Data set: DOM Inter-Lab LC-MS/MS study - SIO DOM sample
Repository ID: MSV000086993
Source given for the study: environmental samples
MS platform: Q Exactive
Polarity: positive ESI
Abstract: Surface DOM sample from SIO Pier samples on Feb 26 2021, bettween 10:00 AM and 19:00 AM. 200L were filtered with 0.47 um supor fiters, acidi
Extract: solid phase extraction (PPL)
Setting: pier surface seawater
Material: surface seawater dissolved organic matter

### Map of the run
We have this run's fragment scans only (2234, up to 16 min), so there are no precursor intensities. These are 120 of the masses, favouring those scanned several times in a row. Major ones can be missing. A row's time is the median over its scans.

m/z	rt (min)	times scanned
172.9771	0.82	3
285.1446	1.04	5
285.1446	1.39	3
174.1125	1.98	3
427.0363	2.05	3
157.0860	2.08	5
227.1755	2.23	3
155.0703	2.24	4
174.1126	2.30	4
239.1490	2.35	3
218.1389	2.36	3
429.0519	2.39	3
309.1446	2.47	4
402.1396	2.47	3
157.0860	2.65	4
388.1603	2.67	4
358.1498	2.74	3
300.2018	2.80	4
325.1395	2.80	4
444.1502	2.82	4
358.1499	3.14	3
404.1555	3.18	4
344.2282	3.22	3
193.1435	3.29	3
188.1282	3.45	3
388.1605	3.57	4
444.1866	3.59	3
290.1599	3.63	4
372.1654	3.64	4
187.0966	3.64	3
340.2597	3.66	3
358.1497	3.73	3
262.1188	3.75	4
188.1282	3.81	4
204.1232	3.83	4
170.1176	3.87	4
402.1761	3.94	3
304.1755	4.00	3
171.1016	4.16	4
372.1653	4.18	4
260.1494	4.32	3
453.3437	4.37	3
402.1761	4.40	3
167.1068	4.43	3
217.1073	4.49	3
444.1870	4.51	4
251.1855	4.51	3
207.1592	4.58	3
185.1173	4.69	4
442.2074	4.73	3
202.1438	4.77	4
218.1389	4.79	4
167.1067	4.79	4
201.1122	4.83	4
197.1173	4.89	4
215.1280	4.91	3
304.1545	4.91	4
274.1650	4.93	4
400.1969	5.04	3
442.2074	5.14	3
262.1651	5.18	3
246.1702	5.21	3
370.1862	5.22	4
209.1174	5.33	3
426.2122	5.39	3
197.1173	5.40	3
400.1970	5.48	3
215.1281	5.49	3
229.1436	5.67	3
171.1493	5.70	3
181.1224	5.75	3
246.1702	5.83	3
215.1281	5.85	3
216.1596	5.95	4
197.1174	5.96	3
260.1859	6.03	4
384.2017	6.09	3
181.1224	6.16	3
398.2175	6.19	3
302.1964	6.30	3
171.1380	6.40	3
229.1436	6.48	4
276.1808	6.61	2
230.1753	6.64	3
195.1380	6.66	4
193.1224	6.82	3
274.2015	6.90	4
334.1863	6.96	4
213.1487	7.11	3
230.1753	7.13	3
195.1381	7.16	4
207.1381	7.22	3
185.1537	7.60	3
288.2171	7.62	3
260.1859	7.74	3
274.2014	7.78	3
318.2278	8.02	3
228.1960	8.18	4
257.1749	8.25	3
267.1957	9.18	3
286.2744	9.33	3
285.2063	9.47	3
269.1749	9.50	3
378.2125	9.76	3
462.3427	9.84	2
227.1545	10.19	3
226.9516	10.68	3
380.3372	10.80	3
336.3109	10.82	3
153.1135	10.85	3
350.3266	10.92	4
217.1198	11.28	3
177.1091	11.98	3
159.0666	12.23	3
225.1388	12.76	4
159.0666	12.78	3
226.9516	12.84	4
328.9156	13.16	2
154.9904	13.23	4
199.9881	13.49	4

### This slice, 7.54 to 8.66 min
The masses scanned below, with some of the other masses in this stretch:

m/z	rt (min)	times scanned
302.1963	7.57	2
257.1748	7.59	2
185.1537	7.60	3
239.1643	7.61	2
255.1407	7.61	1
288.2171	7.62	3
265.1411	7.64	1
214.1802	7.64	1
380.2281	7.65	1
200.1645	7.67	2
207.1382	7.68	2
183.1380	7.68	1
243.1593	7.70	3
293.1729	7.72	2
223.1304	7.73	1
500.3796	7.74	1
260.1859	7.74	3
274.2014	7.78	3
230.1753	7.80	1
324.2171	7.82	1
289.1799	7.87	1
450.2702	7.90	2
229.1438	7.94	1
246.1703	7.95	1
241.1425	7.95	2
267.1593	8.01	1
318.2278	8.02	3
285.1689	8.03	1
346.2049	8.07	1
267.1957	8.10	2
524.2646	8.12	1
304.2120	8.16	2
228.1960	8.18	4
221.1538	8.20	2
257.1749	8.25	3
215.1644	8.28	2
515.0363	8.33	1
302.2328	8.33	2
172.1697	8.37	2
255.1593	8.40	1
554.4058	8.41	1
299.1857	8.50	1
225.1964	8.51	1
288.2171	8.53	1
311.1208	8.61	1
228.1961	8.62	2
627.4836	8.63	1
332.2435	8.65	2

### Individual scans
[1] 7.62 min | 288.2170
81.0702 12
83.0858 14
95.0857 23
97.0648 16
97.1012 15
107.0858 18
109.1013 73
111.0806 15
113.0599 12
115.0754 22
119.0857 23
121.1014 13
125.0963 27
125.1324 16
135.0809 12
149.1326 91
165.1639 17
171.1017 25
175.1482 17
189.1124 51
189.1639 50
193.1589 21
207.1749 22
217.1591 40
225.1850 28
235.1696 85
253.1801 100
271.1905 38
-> Likely formula C15H26O4 ([M+NH4]+, ion C15H30NO4+). Estimated probability 0.96.
Annotated peaks:
271.1905 C15H27O4+
253.1801 C15H25O3+
235.1696 C15H23O2+
225.1850 C14H25O2+
217.1591 C15H21O+
207.1749 C14H23O+
193.1589 C13H21O+
189.1639 C14H21+
189.1124 C9H17O4+
175.1482 C13H19+
171.1017 C9H15O3+
165.1639 C12H21+
149.1326 C11H17+
135.0809 C9H11O+
125.1324 C9H17+
125.0963 C8H13O+
121.1014 C9H13+
119.0857 C9H11+
115.0754 C6H11O2+
113.0599 C6H9O2+
111.0806 C7H11O+
109.1013 C8H13+
107.0858 C8H11+
97.1012 C7H13+
97.0648 C6H9O+
95.0857 C7H11+
83.0858 C6H11+
81.0702 C6H9+

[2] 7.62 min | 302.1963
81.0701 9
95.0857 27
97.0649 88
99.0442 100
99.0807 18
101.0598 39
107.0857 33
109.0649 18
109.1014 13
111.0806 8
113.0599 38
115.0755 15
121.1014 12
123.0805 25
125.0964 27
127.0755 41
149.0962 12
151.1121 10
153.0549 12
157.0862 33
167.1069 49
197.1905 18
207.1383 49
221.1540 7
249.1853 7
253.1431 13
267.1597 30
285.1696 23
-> The ion is C15H28NO5+. Estimated probability 0.98.
Annotated peaks:
285.1696 C15H25O5+
267.1597 C15H23O4+
253.1431 C14H21O4+
221.1540 C14H21O2+
207.1383 C13H19O2+
197.1905 C13H25O+
167.1069 C10H15O2+
157.0862 C8H13O3+
153.0549 C8H9O3+
151.1121 C10H15O+
149.0962 C10H13O+
127.0755 C7H11O2+
125.0964 C8H13O+
123.0805 C8H11O+
121.1014 C9H13+
115.0755 C6H11O2+
113.0599 C6H9O2+
111.0806 C7H11O+
109.1014 C8H13+
109.0649 C7H9O+
107.0857 C8H11+
101.0598 C5H9O2+
99.0807 C6H11O+
99.0442 C5H7O2+
97.0649 C6H9O+
95.0857 C7H11+
81.0701 C6H9+

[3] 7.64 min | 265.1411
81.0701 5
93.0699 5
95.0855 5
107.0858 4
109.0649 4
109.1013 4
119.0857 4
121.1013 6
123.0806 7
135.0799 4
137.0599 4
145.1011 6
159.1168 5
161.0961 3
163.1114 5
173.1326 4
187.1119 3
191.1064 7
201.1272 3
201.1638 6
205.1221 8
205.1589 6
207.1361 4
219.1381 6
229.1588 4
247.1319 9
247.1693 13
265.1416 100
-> Likely formula C13H22O4 ([M+Na]+, ion C13H22NaO4+). This ion alone may not settle the call. Estimated probability 0.82.
Annotated peaks:
265.1416 C13H22NaO4+ (precursor)
207.1361 C11H20NaO2+
205.1221 C13H17O2+
191.1064 C12H15O2+
187.1119 C13H15O+
173.1326 C13H17+
163.1114 C11H15O+
161.0961 C11H13O+
159.1168 C12H15+
145.1011 C11H13+
137.0599 C8H9O2+
135.0799 C9H11O+
123.0806 C8H11O+
121.1013 C9H13+
119.0857 C9H11+
109.1013 C8H13+
109.0649 C7H9O+
107.0858 C8H11+
95.0855 C7H11+
93.0699 C7H9+
81.0701 C6H9+

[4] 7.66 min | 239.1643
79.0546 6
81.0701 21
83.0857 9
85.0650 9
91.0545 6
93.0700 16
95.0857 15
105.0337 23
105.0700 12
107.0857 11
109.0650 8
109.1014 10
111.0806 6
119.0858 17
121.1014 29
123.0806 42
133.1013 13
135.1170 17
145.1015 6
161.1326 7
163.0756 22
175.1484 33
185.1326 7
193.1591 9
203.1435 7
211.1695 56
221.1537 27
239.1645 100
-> The ion is C14H23O3+. Estimated probability 0.99.
Annotated peaks:
239.1645 C14H23O3+ (precursor)
221.1537 C14H21O2+
211.1695 C13H23O2+
203.1435 C14H19O+
193.1591 C13H21O+
185.1326 C14H17+
175.1484 C13H19+
161.1326 C12H17+
145.1015 C11H13+
135.1170 C10H15+
133.1013 C10H13+
123.0806 C8H11O+
121.1014 C9H13+
119.0858 C9H11+
111.0806 C7H11O+
109.1014 C8H13+
109.0650 C7H9O+
107.0857 C8H11+
105.0700 C8H9+
105.0337 C7H5O+
95.0857 C7H11+
93.0700 C7H9+
91.0545 C7H7+
85.0650 C5H9O+
83.0857 C6H11+
81.0701 C6H9+
79.0546 C6H7+

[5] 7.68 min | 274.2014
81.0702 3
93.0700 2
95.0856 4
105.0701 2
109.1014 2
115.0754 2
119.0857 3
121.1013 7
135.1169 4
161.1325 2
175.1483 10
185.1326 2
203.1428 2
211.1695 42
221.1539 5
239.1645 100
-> The ion is C14H28NO4+. Estimated probability 1.00.
Annotated peaks:
239.1645 C14H23O3+
221.1539 C14H21O2+
211.1695 C13H23O2+
175.1483 C13H19+
135.1169 C10H15+
121.1013 C9H13+

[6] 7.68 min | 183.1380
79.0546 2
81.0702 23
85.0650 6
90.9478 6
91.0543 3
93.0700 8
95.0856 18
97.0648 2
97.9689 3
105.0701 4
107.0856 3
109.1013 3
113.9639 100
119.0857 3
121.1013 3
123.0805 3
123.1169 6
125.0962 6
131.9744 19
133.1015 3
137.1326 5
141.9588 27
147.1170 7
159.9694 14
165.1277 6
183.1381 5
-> Likely formula C11H18O2 ([M+H]+, ion C11H19O2+). Some main peaks are unassigned, so the spectrum may be mixed.

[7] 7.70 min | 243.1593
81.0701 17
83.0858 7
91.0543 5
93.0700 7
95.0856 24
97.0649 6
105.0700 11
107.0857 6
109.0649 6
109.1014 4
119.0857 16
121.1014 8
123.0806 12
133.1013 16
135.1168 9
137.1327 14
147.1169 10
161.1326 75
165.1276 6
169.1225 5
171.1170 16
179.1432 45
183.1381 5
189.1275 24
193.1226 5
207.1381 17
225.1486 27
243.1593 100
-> The ion is C13H23O4+. Estimated probability 1.00. Class: Fatty Acyls.
Annotated peaks:
243.1593 C13H23O4+ (precursor)
225.1486 C13H21O3+
207.1381 C13H19O2+
193.1226 C12H17O2+
189.1275 C13H17O+
183.1381 C11H19O2+
179.1432 C12H19O+
171.1170 C13H15+
169.1225 C10H17O2+
165.1276 C11H17O+
161.1326 C12H17+
147.1169 C11H15+
137.1327 C10H17+
135.1168 C10H15+
133.1013 C10H13+
123.0806 C8H11O+
121.1014 C9H13+
119.0857 C9H11+
109.1014 C8H13+
109.0649 C7H9O+
107.0857 C8H11+
105.0700 C8H9+
97.0649 C6H9O+
95.0856 C7H11+
93.0700 C7H9+
91.0543 C7H7+
83.0858 C6H11+
81.0701 C6H9+

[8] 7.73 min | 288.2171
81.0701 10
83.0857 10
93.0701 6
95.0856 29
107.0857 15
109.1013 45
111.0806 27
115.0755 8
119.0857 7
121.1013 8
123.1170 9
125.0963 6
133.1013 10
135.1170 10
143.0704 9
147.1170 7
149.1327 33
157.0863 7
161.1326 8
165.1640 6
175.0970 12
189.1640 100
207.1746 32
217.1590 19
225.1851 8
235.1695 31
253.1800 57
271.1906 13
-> Likely formula C15H26O4 ([M+NH4]+, ion C15H30NO4+). Estimated probability 0.98.
Annotated peaks:
271.1906 C15H27O4+
253.1800 C15H25O3+
235.1695 C15H23O2+
225.1851 C14H25O2+
217.1590 C15H21O+
207.1746 C14H23O+
189.1640 C14H21+
175.0970 C8H15O4+
165.1640 C12H21+
161.1326 C12H17+
157.0863 C8H13O3+
149.1327 C11H17+
147.1170 C11H15+
143.0704 C7H11O3+
135.1170 C10H15+
133.1013 C10H13+
125.0963 C8H13O+
123.1170 C9H15+
121.1013 C9H13+
119.0857 C9H11+
115.0755 C6H11O2+
111.0806 C7H11O+
109.1013 C8H13+
107.0857 C8H11+
95.0856 C7H11+
93.0701 C7H9+
83.0857 C6H11+
81.0701 C6H9+

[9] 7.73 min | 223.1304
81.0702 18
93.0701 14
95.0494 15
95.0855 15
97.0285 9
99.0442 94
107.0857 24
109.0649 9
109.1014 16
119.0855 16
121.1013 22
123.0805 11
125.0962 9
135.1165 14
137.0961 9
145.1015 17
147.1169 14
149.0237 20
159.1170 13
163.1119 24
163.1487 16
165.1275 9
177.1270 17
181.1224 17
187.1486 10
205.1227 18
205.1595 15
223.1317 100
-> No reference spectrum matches. Formula candidates: C11H20NaO3+ 0.11. Small ions: 125.0962 C8H13O+, 109.1014 C8H13+, 99.0442 C5H7O2+, 95.0855 C7H11+, 81.0702 C6H9+.

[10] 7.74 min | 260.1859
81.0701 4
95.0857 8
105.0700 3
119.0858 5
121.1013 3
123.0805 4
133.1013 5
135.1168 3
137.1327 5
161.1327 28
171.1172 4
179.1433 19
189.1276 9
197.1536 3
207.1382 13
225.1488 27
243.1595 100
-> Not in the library, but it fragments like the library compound (NC(CCCCCC(=O)O)CCCCC(=O)O) offset by +14.0157 = +CH2. Ion C13H26NO4+, neutral C13H25NO4. The formula is firmer than the structure.
Annotated peaks:
243.1595 C13H23O4+
225.1488 C13H21O3+
207.1382 C13H19O2+
189.1276 C13H17O+
179.1433 C12H19O+
171.1172 C13H15+
161.1327 C12H17+
137.1327 C10H17+
135.1168 C10H15+
133.1013 C10H13+
123.0805 C8H11O+
121.1013 C9H13+
119.0858 C9H11+
105.0700 C8H9+
95.0857 C7H11+
81.0701 C6H9+

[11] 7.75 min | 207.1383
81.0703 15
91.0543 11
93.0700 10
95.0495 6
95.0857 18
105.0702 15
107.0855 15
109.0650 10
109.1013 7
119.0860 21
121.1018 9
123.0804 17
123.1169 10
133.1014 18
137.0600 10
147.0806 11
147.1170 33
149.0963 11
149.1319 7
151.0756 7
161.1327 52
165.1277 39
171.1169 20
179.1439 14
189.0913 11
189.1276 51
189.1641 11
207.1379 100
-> Elutes with scan 3, and the two masses fit one molecule, C13H22O4, as [M+Na]+ there and [M+H-2H2O]+ here. The ion is then C13H19O2+.
Annotated peaks:
207.1379 C13H19O2+ (precursor)
189.1276 C13H17O+
179.1439 C12H19O+
171.1169 C13H15+
165.1277 C11H17O+
161.1327 C12H17+
151.0756 C9H11O2+
149.1319 C11H17+
149.0963 C10H13O+
147.1170 C11H15+
147.0806 C10H11O+
137.0600 C8H9O2+
133.1014 C10H13+
123.1169 C9H15+
123.0804 C8H11O+
121.1018 C9H13+
119.0860 C9H11+
109.1013 C8H13+
109.0650 C7H9O+
107.0855 C8H11+
105.0702 C8H9+
95.0857 C7H11+
95.0495 C6H7O+
93.0700 C7H9+
91.0543 C7H7+
81.0703 C6H9+

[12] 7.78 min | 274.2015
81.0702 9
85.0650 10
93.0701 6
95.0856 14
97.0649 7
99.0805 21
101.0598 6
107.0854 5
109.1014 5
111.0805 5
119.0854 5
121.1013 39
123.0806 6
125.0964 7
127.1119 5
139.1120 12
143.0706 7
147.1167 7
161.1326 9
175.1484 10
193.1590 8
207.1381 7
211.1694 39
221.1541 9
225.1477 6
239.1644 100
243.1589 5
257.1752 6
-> The ion is C14H28NO4+. Estimated probability 1.00.
Annotated peaks:
257.1752 C14H25O4+
243.1589 C13H23O4+
239.1644 C14H23O3+
221.1541 C14H21O2+
211.1694 C13H23O2+
207.1381 C13H19O2+
193.1590 C13H21O+
175.1484 C13H19+
161.1326 C12H17+
147.1167 C11H15+
143.0706 C7H11O3+
139.1120 C9H15O+
127.1119 C8H15O+
125.0964 C8H13O+
123.0806 C8H11O+
121.1013 C9H13+
119.0854 C9H11+
111.0805 C7H11O+
109.1014 C8H13+
107.0854 C8H11+
101.0598 C5H9O2+
99.0805 C6H11O+
97.0649 C6H9O+
95.0856 C7H11+
93.0701 C7H9+
85.0650 C5H9O+
81.0702 C6H9+

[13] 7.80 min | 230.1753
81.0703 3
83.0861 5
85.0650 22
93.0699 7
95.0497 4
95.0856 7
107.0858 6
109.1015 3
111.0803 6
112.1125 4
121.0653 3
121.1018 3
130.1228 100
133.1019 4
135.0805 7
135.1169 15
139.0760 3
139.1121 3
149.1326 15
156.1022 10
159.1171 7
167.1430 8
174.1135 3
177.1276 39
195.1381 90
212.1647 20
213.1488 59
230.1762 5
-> The ion is C12H24NO3+. Estimated probability 1.00.
Annotated peaks:
230.1762 C12H24NO3+ (precursor)
213.1488 C12H21O3+
212.1647 C12H22NO2+
195.1381 C12H19O2+
177.1276 C12H17O+
167.1430 C11H19O+
159.1171 C12H15+
156.1022 C8H14NO2+
149.1326 C11H17+
135.1169 C10H15+
135.0805 C9H11O+
133.1019 C10H13+
111.0803 C7H11O+
107.0858 C8H11+
95.0856 C7H11+
95.0497 C6H7O+
93.0699 C7H9+
85.0650 C5H9O+
83.0861 C6H11+

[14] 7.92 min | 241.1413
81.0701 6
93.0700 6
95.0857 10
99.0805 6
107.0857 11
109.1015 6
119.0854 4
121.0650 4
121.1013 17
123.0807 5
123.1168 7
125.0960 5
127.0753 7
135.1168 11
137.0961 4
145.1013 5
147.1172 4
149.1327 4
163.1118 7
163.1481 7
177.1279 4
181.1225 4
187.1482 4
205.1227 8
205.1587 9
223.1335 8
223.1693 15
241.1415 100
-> Ion formula probably C11H22NaO4+. Estimated probability 0.56.
Annotated peaks:
241.1415 C11H22NaO4+ (precursor)
181.1225 C11H17O2+
163.1118 C11H15O+
149.1327 C11H17+
147.1172 C11H15+
145.1013 C11H13+
137.0961 C9H13O+
135.1168 C10H15+
127.0753 C7H11O2+
125.0960 C8H13O+
123.1168 C9H15+
123.0807 C8H11O+
121.1013 C9H13+
121.0650 C8H9O+
119.0854 C9H11+
109.1015 C8H13+
107.0857 C8H11+
99.0805 C6H11O+
95.0857 C7H11+
93.0700 C7H9+
81.0701 C6H9+

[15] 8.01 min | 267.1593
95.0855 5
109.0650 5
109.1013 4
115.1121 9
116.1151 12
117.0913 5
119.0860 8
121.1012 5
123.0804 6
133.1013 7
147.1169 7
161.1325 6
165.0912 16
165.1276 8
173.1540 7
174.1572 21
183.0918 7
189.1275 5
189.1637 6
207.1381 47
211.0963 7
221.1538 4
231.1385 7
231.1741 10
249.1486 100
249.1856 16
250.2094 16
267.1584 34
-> The ion is C15H23O4+. Estimated probability 1.00. Class: Prenol lipids.
Annotated peaks:
267.1584 C15H23O4+ (precursor)
249.1486 C15H21O3+
231.1385 C15H19O2+
221.1538 C14H21O2+
211.0963 C11H15O4+
207.1381 C13H19O2+
189.1637 C14H21+
189.1275 C13H17O+
165.1276 C11H17O+
165.0912 C10H13O2+
161.1325 C12H17+
147.1169 C11H15+
133.1013 C10H13+
123.0804 C8H11O+
121.1012 C9H13+
119.0860 C9H11+
117.0913 C6H13O2+
115.1121 C7H15O+
109.1013 C8H13+
109.0650 C7H9O+
95.0855 C7H11+

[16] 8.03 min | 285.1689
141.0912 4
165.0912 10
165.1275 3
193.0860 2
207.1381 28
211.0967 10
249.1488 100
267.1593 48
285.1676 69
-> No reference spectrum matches. No formula scored well. Mass differences fit H2O to 267.1593, 2 H2O to 249.1488. Small ions: 165.0912 C10H13O2+.

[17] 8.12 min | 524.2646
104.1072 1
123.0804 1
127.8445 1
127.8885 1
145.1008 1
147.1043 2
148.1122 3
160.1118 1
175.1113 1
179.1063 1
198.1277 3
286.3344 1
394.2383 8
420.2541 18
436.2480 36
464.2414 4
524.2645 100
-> Ion formula probably C30H38NO7+. Estimated probability 0.69.
Annotated peaks:
524.2645 C30H38NO7+ (precursor)
436.2480 C27H34NO4+
420.2541 C27H34NO3+
394.2383 C25H32NO3+
198.1277 C14H16N+
148.1122 C10H14N+

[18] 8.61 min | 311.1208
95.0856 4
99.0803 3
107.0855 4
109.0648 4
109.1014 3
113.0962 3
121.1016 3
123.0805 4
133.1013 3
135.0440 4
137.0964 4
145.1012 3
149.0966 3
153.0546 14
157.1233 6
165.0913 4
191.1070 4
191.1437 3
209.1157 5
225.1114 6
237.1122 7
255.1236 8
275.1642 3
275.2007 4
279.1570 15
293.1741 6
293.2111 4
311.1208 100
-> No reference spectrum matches. No formula scored well. Small ions: 153.0546 C8H9O3+, 145.1012 C11H13+, 133.1013 C10H13+, 123.0805 C8H11O+, 121.1016 C9H13+, 113.0962 C7H13O+, 109.1014 C8H13+, 109.0648 C7H9O+, 107.0855 C8H11+, 99.0803 C6H11O+, 95.0856 C7H11+.

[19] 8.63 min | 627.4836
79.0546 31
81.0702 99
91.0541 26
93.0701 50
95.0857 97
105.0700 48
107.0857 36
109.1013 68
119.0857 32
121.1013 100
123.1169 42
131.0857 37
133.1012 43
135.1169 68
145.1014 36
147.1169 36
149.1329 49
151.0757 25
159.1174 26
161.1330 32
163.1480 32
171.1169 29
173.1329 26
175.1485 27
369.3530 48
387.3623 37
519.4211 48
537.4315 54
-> Likely formula C36H66O8 ([M+H]+, ion C36H67O8+). Estimated probability 0.84.
Annotated peaks:
537.4315 C36H57O3+
387.3623 C27H47O+
175.1485 C13H19+
173.1329 C13H17+
171.1169 C13H15+
163.1480 C12H19+
161.1330 C12H17+
159.1174 C12H15+
151.0757 C9H11O2+
149.1329 C11H17+
147.1169 C11H15+
145.1014 C11H13+
135.1169 C10H15+
133.1012 C10H13+
131.0857 C10H11+
123.1169 C9H15+
121.1013 C9H13+
119.0857 C9H11+
109.1013 C8H13+
107.0857 C8H11+
105.0700 C8H9+
95.0857 C7H11+
93.0701 C7H9+
91.0541 C7H7+
81.0702 C6H9+
79.0546 C6H7+

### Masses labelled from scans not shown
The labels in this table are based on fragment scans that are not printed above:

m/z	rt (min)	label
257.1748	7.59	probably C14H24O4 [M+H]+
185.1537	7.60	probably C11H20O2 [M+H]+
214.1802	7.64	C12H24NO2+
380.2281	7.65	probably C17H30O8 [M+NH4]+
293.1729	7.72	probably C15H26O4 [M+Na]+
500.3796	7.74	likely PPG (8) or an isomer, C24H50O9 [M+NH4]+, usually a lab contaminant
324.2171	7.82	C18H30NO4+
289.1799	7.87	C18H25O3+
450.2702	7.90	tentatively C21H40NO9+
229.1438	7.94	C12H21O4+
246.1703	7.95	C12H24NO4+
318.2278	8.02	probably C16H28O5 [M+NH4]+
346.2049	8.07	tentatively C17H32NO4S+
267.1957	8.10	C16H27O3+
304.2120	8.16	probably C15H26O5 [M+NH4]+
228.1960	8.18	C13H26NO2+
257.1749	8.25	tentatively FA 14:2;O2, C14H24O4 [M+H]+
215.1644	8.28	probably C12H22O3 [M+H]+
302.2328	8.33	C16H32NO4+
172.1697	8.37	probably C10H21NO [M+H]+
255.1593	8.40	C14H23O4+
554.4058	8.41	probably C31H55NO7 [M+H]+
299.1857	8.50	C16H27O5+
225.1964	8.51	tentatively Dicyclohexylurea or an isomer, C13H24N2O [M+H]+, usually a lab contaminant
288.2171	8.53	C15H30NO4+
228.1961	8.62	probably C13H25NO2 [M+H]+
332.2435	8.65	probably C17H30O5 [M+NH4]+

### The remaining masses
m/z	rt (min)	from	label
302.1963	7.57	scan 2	C15H28NO5+
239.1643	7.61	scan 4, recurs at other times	C14H23O3+ (perhaps background, or a peak's tail)
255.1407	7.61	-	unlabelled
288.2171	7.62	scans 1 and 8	probably C15H26O4 [M+NH4]+
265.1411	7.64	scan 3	probably C13H22O4 [M+Na]+
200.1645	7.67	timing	probably [M+NH4]+ of the molecule that gives 183.1380 (C11H18O2)
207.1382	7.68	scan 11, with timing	probably [M+H-2H2O]+ of the molecule that gives 265.1411 (C13H22O4)
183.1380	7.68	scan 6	probably C11H18O2 [M+H]+ (the spectrum may be mixed)
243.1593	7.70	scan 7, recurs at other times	C13H23O4+ (perhaps background, or a peak's tail)
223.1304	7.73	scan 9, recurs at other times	unlabelled (perhaps background, or a peak's tail)
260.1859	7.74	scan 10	C13H26NO4+
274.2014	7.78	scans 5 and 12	C14H28NO4+
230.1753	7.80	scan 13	C12H24NO3+
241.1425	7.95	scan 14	tentatively C11H22NaO4+
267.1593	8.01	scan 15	C15H23O4+
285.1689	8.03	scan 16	unlabelled
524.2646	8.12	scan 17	tentatively C30H38NO7+
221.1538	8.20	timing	probably [M+H-2H2O]+ of the molecule that gives 257.1749 (tentatively FA 14:2;O2)
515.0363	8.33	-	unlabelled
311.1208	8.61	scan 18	unlabelled
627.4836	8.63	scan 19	probably C36H66O8 [M+H]+

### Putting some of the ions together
- At 7.64 min, 2 masses probably come from one molecule, C13H22O4: 265.1411 [M+Na]+ and 207.1382 [M+H-2H2O]+.
- At 7.68 min, 2 masses probably come from one molecule, C11H18O2: 183.1380 [M+H]+ and 200.1645 [M+NH4]+.
- At 8.25 min, 2 masses probably come from one molecule, tentatively FA 14:2;O2 (C14H24O4): 257.1749 [M+H]+ and 221.1538 [M+H-2H2O]+.